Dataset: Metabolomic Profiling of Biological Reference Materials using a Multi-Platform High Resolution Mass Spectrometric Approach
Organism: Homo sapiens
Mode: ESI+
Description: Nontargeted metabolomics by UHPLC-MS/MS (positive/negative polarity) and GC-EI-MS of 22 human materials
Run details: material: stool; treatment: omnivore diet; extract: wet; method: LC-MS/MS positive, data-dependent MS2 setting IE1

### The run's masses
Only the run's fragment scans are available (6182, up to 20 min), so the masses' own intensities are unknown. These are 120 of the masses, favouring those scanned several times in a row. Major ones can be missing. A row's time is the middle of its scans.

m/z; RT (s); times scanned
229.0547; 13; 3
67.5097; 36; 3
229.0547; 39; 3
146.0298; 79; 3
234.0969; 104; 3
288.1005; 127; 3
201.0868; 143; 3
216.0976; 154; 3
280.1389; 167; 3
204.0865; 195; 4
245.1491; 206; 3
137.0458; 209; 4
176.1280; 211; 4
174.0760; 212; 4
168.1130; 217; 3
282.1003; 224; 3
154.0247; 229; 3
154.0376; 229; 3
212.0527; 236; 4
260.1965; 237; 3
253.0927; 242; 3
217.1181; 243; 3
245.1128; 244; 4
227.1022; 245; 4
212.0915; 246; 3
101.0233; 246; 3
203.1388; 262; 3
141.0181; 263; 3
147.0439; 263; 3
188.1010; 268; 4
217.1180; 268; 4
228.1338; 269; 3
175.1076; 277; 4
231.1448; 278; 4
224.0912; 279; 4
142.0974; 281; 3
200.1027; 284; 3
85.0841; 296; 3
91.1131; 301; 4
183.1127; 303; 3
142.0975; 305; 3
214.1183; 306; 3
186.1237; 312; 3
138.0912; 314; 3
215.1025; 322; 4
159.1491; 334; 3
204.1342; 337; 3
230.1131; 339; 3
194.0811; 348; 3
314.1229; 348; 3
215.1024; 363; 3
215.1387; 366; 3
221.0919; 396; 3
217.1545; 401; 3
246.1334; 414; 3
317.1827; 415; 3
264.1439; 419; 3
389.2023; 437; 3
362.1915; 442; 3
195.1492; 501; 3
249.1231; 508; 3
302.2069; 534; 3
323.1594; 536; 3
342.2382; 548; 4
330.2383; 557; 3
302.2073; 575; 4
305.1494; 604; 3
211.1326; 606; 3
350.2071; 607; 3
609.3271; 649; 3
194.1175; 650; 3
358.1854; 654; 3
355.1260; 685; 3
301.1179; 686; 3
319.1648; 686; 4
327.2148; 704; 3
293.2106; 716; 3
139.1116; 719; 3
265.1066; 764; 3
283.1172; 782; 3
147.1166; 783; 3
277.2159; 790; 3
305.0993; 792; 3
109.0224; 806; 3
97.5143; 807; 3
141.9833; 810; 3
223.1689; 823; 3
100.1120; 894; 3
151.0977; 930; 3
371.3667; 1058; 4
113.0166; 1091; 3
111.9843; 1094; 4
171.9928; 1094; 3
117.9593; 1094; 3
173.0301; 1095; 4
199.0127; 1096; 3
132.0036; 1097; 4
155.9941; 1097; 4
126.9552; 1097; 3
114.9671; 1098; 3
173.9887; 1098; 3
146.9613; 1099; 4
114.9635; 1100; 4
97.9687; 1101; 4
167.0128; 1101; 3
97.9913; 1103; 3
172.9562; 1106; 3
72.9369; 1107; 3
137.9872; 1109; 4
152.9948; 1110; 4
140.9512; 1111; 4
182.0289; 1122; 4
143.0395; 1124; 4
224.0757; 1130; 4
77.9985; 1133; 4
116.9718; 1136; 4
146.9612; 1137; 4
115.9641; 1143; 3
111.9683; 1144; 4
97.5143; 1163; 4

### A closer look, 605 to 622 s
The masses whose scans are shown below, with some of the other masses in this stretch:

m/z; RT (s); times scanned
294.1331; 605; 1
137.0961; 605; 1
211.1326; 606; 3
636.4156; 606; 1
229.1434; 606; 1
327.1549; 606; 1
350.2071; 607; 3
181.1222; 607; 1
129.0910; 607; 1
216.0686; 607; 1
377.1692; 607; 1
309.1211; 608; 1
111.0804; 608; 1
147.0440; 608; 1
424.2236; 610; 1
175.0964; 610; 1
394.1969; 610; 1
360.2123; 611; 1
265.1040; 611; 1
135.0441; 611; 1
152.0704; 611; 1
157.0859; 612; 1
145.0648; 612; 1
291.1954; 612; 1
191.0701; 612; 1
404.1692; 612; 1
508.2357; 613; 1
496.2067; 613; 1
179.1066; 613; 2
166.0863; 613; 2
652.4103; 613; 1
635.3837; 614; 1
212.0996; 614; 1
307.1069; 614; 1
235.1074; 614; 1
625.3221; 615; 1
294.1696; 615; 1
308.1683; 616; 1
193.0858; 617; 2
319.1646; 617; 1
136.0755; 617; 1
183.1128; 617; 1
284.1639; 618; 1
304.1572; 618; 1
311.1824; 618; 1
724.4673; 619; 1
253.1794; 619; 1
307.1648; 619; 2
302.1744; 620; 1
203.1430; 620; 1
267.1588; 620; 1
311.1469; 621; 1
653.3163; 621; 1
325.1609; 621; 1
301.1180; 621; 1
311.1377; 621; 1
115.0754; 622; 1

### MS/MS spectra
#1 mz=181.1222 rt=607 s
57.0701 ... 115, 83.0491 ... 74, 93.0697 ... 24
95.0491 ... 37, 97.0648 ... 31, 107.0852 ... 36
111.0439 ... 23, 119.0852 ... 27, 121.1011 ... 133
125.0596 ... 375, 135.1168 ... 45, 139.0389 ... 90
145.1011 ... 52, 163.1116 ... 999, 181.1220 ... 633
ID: C11H17O2+; most likely C11H16O2 as [M+H]+. No structure assigned. Confidence 0.93.
Annotated peaks: m/z 181.1220 precursor | m/z 163.1116 C11H15O+ (H2O lost) | m/z 145.1011 C11H13+ (2 H2O lost) | m/z 135.1168 C10H15+ (CH2O2 lost) | m/z 125.0596 C7H9O2+ (C4H8 lost) | m/z 121.1011 C9H13+ (C2H4O2 lost) | m/z 83.0491 C5H7O+ (C6H10O lost) | m/z 57.0701 C4H9+
Candidates for C11H16O2 [M+H]+, with the chance of each: 3-methyl-1-(7-oxabicyclo[2.2.1]heptan-2-yl)but-2-en-1-one, CC(C)=CC(=O)C1CC2CCC1O2: 0.10 | 2,2-dimethyl-5,6,7,8-tetrahydro-3H-chromen-4-one, CC1(C)CC(=O)C2=C(CCCC2)O1: 0.06 | CC(C)=CC(=O)CC1CCCC1=O (in silico): 0.03 | not listed: 0.81

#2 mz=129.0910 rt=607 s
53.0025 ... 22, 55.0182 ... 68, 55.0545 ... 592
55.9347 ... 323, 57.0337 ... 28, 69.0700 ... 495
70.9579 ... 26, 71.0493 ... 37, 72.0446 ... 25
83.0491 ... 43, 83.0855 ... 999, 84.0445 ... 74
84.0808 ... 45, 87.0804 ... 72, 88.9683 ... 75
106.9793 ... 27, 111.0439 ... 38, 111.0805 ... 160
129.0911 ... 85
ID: C7H13O2+; most likely C7H12O2 as [M+H]+. No structure assigned. Confidence 0.79.
Annotated peaks: m/z 129.0911 precursor | m/z 111.0805 C7H11O+ (H2O lost) | m/z 87.0804 C5H11O+ (C2H2O lost) | m/z 83.0855 C6H11+ (CH2O2 lost) | m/z 83.0491 C5H7O+ (C2H6O lost) | m/z 69.0700 C5H9+ (C2H4O2 lost) | m/z 55.0545 C4H7+ (C3H6O2 lost) | m/z 55.0182 C3H3O+ (C4H10O lost)

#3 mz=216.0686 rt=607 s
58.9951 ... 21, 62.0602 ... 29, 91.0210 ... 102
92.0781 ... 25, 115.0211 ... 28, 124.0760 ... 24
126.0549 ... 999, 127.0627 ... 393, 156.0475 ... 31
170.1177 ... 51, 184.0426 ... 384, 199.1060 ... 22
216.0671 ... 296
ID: Best ion formula, uncertain: C9H14NO3S+. Confidence 0.54.
Annotated peaks: m/z 216.0671 precursor | m/z 184.0426 C8H10NO2S+ (CH4O lost) | m/z 126.0549 C6H8NO2+ (C3H6OS lost) | m/z 91.0210 C3H7OS+

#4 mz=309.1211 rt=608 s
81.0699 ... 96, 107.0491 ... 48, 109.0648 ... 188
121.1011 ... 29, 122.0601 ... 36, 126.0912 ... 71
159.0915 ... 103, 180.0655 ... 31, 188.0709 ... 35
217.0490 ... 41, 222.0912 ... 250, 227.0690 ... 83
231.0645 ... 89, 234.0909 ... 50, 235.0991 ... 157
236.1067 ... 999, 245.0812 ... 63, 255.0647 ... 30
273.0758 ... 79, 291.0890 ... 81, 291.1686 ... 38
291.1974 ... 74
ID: Fragments with one fitting formula: 159.0915 C10H11N2+, 126.0912 C7H12NO+, 109.0648 C7H9O+, 81.0699 C6H9+.

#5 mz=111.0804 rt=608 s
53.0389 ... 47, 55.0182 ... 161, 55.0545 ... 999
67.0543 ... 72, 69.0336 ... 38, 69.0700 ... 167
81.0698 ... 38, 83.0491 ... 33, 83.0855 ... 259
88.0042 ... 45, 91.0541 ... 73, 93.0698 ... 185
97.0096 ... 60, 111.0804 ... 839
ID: Comes out with scan 2, and together they fit one molecule, C7H12O2, as [M+H]+ there and [M+H-H2O]+ here. The ion is then C7H11O+.
Annotated peaks: m/z 111.0804 precursor | m/z 93.0698 C7H9+ (H2O lost) | m/z 83.0855 C6H11+ (CO lost) | m/z 69.0700 C5H9+ (C2H2O lost) | m/z 67.0543 C5H7+ (C2H4O lost) | m/z 55.0545 C4H7+ (C3H4O lost) | m/z 55.0182 C3H3O+ (C4H8 lost) | m/z 53.0389 C4H5+ (C3H6O lost)

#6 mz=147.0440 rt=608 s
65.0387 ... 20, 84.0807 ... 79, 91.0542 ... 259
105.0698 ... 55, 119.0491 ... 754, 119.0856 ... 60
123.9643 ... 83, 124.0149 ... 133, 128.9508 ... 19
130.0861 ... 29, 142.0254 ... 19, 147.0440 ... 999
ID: Losses from the precursor: CO to 119.0491. Fragments with one fitting formula: 91.0542 C7H7+, 84.0807 C5H10N+. Commonly read as 91.0542 (benzyl or tropylium), though other structures fit.

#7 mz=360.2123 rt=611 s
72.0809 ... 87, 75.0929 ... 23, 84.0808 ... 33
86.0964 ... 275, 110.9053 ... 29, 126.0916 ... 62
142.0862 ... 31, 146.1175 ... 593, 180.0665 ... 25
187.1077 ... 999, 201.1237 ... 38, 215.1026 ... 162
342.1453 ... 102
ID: C16H30N3O6+; most likely C16H29N3O6 as [M+H]+. No structure assigned. Confidence 0.98. Class: Polypeptides.
Annotated peaks: m/z 215.1026 C9H15N2O4+ | m/z 187.1077 C8H15N2O3+ | m/z 146.1175 C7H16NO2+ | m/z 126.0916 C7H12NO+ | m/z 86.0964 C5H12N+ | m/z 72.0809 C4H10N+

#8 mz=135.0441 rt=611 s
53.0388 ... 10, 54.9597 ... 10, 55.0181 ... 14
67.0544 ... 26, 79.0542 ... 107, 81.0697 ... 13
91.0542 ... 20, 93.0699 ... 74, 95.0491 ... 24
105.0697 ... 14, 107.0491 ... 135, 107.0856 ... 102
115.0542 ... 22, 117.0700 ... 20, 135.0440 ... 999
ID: Composition C8H7O2+; not identified further. Confidence 1.00.
Annotated peaks: m/z 135.0440 precursor | m/z 107.0491 C7H7O+ (CO lost) | m/z 91.0542 C7H7+ (CO2 lost) | m/z 79.0542 C6H7+ (C2O2 lost) | m/z 55.0181 C3H3O+ (C5H4O lost) | m/z 53.0388 C4H5+ (C4H2O2 lost)

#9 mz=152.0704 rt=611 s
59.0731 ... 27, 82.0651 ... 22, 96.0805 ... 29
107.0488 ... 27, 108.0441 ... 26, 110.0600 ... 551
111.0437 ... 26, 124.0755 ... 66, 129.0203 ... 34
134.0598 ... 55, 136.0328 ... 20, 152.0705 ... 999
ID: Composition C8H10NO2+; not identified further. Confidence 1.00.
Annotated peaks: m/z 152.0705 precursor | m/z 134.0598 C8H8NO+ (H2O lost) | m/z 124.0755 C7H10NO+ (CO lost) | m/z 111.0437 C6H7O2+ (C2H3N lost) | m/z 110.0600 C6H8NO+ (C2H2O lost) | m/z 108.0441 C6H6NO+ (C2H4O lost) | m/z 107.0488 C7H7O+ (CH3NO lost) | m/z 96.0805 C6H10N+ (C2O2 lost) | m/z 82.0651 C5H8N+ (C3H2O2 lost)

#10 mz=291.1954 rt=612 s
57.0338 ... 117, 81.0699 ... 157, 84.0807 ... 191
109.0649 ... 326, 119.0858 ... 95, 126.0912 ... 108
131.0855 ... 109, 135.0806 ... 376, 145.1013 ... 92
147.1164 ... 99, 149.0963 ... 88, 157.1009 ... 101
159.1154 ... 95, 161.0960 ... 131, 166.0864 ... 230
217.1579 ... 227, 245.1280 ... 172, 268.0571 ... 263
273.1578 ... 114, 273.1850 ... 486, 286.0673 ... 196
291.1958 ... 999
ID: Losses from the precursor: H2O to 273.1850. Fragments with one fitting formula: 157.1009 C12H13+, 149.0963 C10H13O+, 147.1164 C11H15+, 145.1013 C11H13+, 135.0806 C9H11O+, 131.0855 C10H11+, 126.0912 C7H12NO+, 119.0858 C9H11+, 109.0649 C7H9O+, 84.0807 C5H10N+, 81.0699 C6H9+, 57.0338 C3H5O+. Commonly read as 84.0807 (lysine or pipecolate immonium), though other structures fit.

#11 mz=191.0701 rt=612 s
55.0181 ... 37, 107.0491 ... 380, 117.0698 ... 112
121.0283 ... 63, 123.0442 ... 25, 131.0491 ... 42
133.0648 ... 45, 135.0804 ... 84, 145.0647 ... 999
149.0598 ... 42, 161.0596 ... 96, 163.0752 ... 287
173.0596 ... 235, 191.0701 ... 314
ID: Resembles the [M+H-H2O]+ spectrum of 4-oxo-5-phenylpentanoic acid (O=C(O)CCC(=O)Cc1ccccc1, m/z 175.0754); the precursor differs by +O. That gives C11H11O3+. Probably an extra oxygen (hydroxylated or oxidized form); the site is not known. The link is tentative.
Annotated peaks: m/z 191.0701 precursor | m/z 173.0596 C11H9O2+ (H2O lost) | m/z 163.0752 C10H11O2+ (CO lost) | m/z 161.0596 C10H9O2+ (CH2O lost) | m/z 149.0598 C9H9O2+ (C2H2O lost) | m/z 145.0647 C10H9O+ (CH2O2 lost) | m/z 133.0648 C9H9O+ (C2H2O2 lost) | m/z 131.0491 C9H7O+ (C2H4O2 lost) | m/z 123.0442 C7H7O2+ (C4H4O lost) | m/z 117.0698 C9H9+ (C2H2O3 lost) | m/z 107.0491 C7H7O+ (C4H4O2 lost) | m/z 55.0181 C3H3O+

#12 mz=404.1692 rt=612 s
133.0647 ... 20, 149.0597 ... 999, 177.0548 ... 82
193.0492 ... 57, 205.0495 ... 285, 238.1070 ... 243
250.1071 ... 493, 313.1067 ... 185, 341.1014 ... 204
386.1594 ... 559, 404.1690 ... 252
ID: Composition C21H26NO7+; not identified further. Confidence 0.99.
Annotated peaks: m/z 404.1690 precursor | m/z 386.1594 C21H24NO6+ (H2O lost) | m/z 341.1014 C19H17O6+ | m/z 313.1067 C18H17O5+ (C3H9NO2 lost) | m/z 250.1071 C13H16NO4+ | m/z 238.1070 C12H16NO4+ | m/z 205.0495 C11H9O4+ | m/z 193.0492 C10H9O4+ | m/z 177.0548 C10H9O3+ | m/z 149.0597 C9H9O2+

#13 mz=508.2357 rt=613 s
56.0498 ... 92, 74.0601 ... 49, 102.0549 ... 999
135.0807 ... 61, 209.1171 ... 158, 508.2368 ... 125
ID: Formula candidates: C26H38NO7S+ 0.84. Assuming C26H38NO7S+: assigned product ions: 209.1171 C12H17O3+, 135.0807 C9H11O+, 102.0549 C4H8NO2+, 74.0601 C3H8NO+, 56.0498 C3H6N+.

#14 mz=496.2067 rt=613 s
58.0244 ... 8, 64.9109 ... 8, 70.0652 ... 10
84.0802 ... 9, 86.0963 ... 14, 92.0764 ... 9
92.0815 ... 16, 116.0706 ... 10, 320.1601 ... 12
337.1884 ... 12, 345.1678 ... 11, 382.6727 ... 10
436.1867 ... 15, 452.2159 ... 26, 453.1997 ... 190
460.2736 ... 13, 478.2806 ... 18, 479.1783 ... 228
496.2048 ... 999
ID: Losses from the precursor: CO2 to 452.2159. Fragments with one fitting formula: 86.0963 C5H12N+. Formula candidates: C24H29F3N3O5+ 0.20; C24H31N3NaO7+ 0.20.

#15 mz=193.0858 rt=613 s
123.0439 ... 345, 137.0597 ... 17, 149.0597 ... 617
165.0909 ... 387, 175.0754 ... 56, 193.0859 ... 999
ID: Composition C11H13O3+; not identified further. Confidence 1.00.
Annotated peaks: m/z 193.0859 precursor | m/z 175.0754 C11H11O2+ (H2O lost) | m/z 165.0909 C10H13O2+ (CO lost) | m/z 149.0597 C9H9O2+ (C2H4O lost) | m/z 123.0439 C7H7O2+ (C4H6O lost)

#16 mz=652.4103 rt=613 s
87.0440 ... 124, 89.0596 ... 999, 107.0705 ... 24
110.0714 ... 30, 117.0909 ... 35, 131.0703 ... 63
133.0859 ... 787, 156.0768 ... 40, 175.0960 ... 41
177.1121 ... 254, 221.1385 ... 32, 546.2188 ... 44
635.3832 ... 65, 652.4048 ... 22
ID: Formula C28H58O15, ion [M+NH4]+. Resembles HO-PEG14-OH (O(CCOCCO)CCOCCOCCOCCOCCOCCOCCOCCOCCOCCOCCOCCO) but not peak for peak; possibly an isomer.
Annotated peaks: m/z 652.4048 precursor | m/z 221.1385 C10H21O5+ | m/z 177.1121 C8H17O4+ | m/z 175.0960 C8H15O4+ | m/z 133.0859 C6H13O3+ | m/z 131.0703 C6H11O3+ | m/z 117.0909 C6H13O2+ | m/z 89.0596 C4H9O2+ | m/z 87.0440 C4H7O2+

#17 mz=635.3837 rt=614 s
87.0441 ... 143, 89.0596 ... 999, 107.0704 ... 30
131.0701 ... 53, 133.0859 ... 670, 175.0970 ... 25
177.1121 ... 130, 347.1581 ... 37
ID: Appears at about the same time as scan 16, and together they fit one molecule, C28H58O15, as [M+NH4]+ there and [M+H]+ here. [M+H]+ of C28H58O15, probably HO-PEG14-OH, OCCOCCOCCOCCOCCOCCOCCOCCOCCOCCOCCOCCOCCOCCO. Confidence 0.83.
Annotated peaks: m/z 177.1121 C8H17O4+ | m/z 133.0859 C6H13O3+ | m/z 131.0701 C6H11O3+ | m/z 89.0596 C4H9O2+ | m/z 87.0441 C4H7O2+
Candidates for C28H58O15 [M+H]+, with the chance of each: HO-PEG14-OH, OCCOCCOCCOCCOCCOCCOCCOCCOCCOCCOCCOCCOCCOCCO: 0.83 | not listed: 0.17

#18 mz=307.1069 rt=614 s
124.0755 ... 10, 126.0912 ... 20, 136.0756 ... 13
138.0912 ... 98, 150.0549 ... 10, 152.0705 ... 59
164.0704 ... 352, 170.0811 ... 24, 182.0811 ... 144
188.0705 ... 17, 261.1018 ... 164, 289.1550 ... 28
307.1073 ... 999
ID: Composition C18H15N2O3+; not identified further. Confidence 0.99.
Annotated peaks: m/z 307.1073 precursor | m/z 261.1018 C17H13N2O+ (CH2O2 lost) | m/z 188.0705 C11H10NO2+ | m/z 164.0704 C9H10NO2+ | m/z 152.0705 C8H10NO2+

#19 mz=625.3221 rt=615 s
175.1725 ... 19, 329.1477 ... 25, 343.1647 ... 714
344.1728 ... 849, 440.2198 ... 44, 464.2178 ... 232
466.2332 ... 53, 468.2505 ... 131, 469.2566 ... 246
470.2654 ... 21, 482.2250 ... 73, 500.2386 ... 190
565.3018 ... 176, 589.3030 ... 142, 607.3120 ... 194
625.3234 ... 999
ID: Best ion formula, uncertain: C33H45N4O8+. Confidence 0.68.
Annotated peaks: m/z 625.3234 precursor | m/z 607.3120 C33H43N4O7+ (H2O lost) | m/z 589.3030 C33H41N4O6+ (2 H2O lost) | m/z 565.3018 C31H41N4O6+ (C2H4O2 lost) | m/z 500.2386 C26H34N3O7+ | m/z 466.2332 C26H32N3O5+ | m/z 464.2178 C26H30N3O5+ | m/z 344.1728 C19H24N2O4+• | m/z 343.1647 C19H23N2O4+

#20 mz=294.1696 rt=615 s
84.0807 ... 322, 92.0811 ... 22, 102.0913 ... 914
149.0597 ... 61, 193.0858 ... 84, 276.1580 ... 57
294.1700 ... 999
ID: Composition C16H24NO4+; not identified further. Confidence 1.00.
Annotated peaks: m/z 294.1700 precursor | m/z 193.0858 C11H13O3+ | m/z 149.0597 C9H9O2+ | m/z 102.0913 C5H12NO+ | m/z 84.0807 C5H10N+

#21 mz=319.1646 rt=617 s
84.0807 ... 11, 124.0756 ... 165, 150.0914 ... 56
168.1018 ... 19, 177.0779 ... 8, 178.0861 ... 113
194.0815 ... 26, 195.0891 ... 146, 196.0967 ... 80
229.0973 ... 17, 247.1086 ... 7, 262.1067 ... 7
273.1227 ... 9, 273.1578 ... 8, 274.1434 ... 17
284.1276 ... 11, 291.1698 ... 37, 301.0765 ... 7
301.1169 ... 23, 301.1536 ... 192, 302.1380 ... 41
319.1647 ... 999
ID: Composition C17H23N2O4+; not identified further. Confidence 0.98.
Annotated peaks: m/z 319.1647 precursor | m/z 302.1380 C17H20NO4+ (NH3 lost) | m/z 301.1536 C17H21N2O3+ (H2O lost) | m/z 291.1698 C16H23N2O3+ (CO lost) | m/z 284.1276 C17H18NO3+ (H2O + NH3 lost) | m/z 274.1434 C16H20NO3+ (CH3NO lost) | m/z 273.1227 C15H17N2O3+ (C2H6O lost) | m/z 229.0973 C13H13N2O2+ (C4H10O2 lost) | m/z 196.0967 C10H14NO3+ | m/z 195.0891 C10H13NO3+• | m/z 194.0815 C10H12NO3+ | m/z 178.0861 C10H12NO2+ | m/z 168.1018 C9H14NO2+ | m/z 150.0914 C9H12NO+ | m/z 124.0756 C7H10NO+ | m/z 84.0807 C5H10N+

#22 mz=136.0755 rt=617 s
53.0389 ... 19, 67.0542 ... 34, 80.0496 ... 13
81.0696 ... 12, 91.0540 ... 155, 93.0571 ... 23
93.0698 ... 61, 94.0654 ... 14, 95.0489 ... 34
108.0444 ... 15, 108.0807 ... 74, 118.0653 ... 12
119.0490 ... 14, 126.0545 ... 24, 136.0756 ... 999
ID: Composition C8H10NO+; not identified further. Confidence 1.00.
Annotated peaks: m/z 136.0756 precursor | m/z 119.0490 C8H7O+ (NH3 lost) | m/z 118.0653 C8H8N+ (H2O lost) | m/z 108.0807 C7H10N+ (CO lost) | m/z 108.0444 C6H6NO+ (C2H4 lost) | m/z 95.0489 C6H7O+ (C2H3N lost) | m/z 94.0654 C6H8N+ (C2H2O lost) | m/z 93.0698 C7H9+ (HNCO lost) | m/z 91.0540 C7H7+ (CH3NO lost) | m/z 81.0696 C6H9+ (C2HNO lost) | m/z 80.0496 C5H6N+ (C3H4O lost) | m/z 67.0542 C5H7+ (C3H3NO lost) | m/z 53.0389 C4H5+ (C4H5NO lost)

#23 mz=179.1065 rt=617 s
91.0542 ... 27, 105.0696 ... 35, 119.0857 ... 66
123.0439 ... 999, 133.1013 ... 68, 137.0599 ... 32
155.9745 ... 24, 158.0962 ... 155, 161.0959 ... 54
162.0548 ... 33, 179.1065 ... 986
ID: Composition C11H15O2+; not identified further. Confidence 1.00.
Annotated peaks: m/z 179.1065 precursor | m/z 161.0959 C11H13O+ (H2O lost) | m/z 133.1013 C10H13+ (CH2O2 lost) | m/z 123.0439 C7H7O2+ (C4H8 lost) | m/z 119.0857 C9H11+ (C2H4O2 lost)

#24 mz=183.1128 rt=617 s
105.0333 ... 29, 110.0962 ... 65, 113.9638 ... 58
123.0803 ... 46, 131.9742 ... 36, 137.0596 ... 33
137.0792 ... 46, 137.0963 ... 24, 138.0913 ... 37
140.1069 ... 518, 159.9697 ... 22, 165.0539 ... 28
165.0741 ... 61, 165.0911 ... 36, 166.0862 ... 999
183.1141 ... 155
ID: C9H15N2O2+; most likely C9H14N2O2 as [M+H]+. No structure assigned. Confidence 0.84.
Annotated peaks: m/z 183.1141 precursor | m/z 166.0862 C9H12NO2+ (NH3 lost) | m/z 140.1069 C8H14NO+ (HNCO lost) | m/z 123.0803 C8H11O+ (CH4N2O lost) | m/z 110.0962 C7H12N+ (C2H3NO2 lost)

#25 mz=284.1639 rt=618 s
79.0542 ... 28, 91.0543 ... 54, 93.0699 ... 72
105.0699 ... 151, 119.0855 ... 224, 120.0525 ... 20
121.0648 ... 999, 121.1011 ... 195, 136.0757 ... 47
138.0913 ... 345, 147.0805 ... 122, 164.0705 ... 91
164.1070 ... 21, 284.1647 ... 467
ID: Tentatively the lipid FA 10:4 amide of tyramine (C18H21NO2, [M+H]+). Confidence 0.51.
Annotated peaks: m/z 284.1647 precursor | m/z 164.0705 C9H10NO2+ | m/z 147.0805 C10H11O+ | m/z 138.0913 C8H12NO+ | m/z 136.0757 C8H10NO+ | m/z 121.1011 C9H13+ | m/z 121.0648 C8H9O+ | m/z 119.0855 C9H11+ | m/z 105.0699 C8H9+ | m/z 93.0699 C7H9+ | m/z 91.0543 C7H7+

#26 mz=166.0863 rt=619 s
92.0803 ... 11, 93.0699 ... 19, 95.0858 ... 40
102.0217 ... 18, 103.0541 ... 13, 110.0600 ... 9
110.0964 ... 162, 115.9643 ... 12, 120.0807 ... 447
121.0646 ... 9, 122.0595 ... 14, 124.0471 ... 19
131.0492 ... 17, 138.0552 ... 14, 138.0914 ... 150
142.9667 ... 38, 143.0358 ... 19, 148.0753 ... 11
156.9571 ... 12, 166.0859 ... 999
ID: Composition C9H12NO2+; not identified further. Confidence 1.00.
Annotated peaks: m/z 166.0859 precursor | m/z 138.0914 C8H12NO+ (CO lost) | m/z 120.0807 C8H10N+ (CH2O2 lost) | m/z 110.0964 C7H12N+ (C2O2 lost) | m/z 95.0858 C7H11+ (C2HNO2 lost) | m/z 93.0699 C7H9+ (C2H3NO2 lost)

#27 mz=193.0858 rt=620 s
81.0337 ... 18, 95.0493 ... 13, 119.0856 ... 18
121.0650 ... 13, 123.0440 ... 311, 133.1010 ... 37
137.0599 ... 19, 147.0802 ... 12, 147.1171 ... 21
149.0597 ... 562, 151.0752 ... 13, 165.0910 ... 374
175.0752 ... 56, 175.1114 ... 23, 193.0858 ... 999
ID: Composition C11H13O3+; not identified further. Confidence 1.00.
Annotated peaks: m/z 193.0858 precursor | m/z 175.0752 C11H11O2+ (H2O lost) | m/z 165.0910 C10H13O2+ (CO lost) | m/z 149.0597 C9H9O2+ (C2H4O lost) | m/z 123.0440 C7H7O2+ (C4H6O lost)

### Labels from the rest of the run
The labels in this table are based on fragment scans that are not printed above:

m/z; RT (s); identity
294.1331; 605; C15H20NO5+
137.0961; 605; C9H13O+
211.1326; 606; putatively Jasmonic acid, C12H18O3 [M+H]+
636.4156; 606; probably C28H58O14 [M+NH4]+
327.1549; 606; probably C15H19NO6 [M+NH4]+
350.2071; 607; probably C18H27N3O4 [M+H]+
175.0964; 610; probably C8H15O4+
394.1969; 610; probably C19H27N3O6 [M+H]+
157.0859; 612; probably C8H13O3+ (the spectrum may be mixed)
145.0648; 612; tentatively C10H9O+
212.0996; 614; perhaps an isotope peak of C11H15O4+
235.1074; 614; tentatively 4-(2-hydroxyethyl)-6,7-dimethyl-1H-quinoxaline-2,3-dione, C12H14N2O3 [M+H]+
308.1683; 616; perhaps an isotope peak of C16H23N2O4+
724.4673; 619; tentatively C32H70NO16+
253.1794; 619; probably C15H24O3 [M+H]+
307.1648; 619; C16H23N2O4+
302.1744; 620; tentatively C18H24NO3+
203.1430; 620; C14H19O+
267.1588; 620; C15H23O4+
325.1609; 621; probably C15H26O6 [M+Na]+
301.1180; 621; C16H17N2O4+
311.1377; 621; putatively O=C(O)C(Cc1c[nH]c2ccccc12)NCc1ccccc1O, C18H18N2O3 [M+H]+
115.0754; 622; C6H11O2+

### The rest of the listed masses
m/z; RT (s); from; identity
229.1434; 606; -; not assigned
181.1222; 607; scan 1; probably C11H16O2 [M+H]+
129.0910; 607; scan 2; probably C7H12O2 [M+H]+
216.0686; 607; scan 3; tentatively C9H14NO3S+
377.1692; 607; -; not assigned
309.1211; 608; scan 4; not assigned
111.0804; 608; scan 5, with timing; probably [M+H-H2O]+ of the molecule that gives 129.0910 (C7H12O2)
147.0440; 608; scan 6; not assigned
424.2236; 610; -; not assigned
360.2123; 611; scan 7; probably C16H29N3O6 [M+H]+
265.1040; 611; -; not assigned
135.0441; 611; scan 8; C8H7O2+
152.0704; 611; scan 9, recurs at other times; C8H10NO2+ (perhaps background, or a peak's tail)
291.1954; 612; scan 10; not assigned
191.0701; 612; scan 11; C11H11O3+
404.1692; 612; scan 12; C21H26NO7+
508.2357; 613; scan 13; not assigned
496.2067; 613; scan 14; not assigned
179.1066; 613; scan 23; C11H15O2+
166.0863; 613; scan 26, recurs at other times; C9H12NO2+ (perhaps background, or a peak's tail)
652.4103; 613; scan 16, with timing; probably [M+NH4]+ of the molecule that gives 635.3837 (likely HO-PEG14-OH), usually a lab contaminant
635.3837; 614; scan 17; likely HO-PEG14-OH, C28H58O15 [M+H]+, usually a lab contaminant
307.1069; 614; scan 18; C18H15N2O3+
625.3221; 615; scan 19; tentatively C33H45N4O8+
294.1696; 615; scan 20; C16H24NO4+
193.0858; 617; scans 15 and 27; C11H13O3+
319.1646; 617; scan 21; C17H23N2O4+
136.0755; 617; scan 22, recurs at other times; C8H10NO+ (perhaps background, or a peak's tail)
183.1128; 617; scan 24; probably C9H14N2O2 [M+H]+
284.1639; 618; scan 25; tentatively FA 10:4 amide of tyramine, C18H21NO2 [M+H]+
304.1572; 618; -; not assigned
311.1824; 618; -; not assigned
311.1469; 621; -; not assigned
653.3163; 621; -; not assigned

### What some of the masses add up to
- At 607 s, 2 masses probably come from one molecule, C7H12O2: 129.0910 [M+H]+ and 111.0804 [M+H-H2O]+.
- At 614 s, 2 masses probably come from one molecule, likely HO-PEG14-OH (C28H58O15), usually a lab contaminant: 635.3837 [M+H]+ and 652.4103 [M+NH4]+.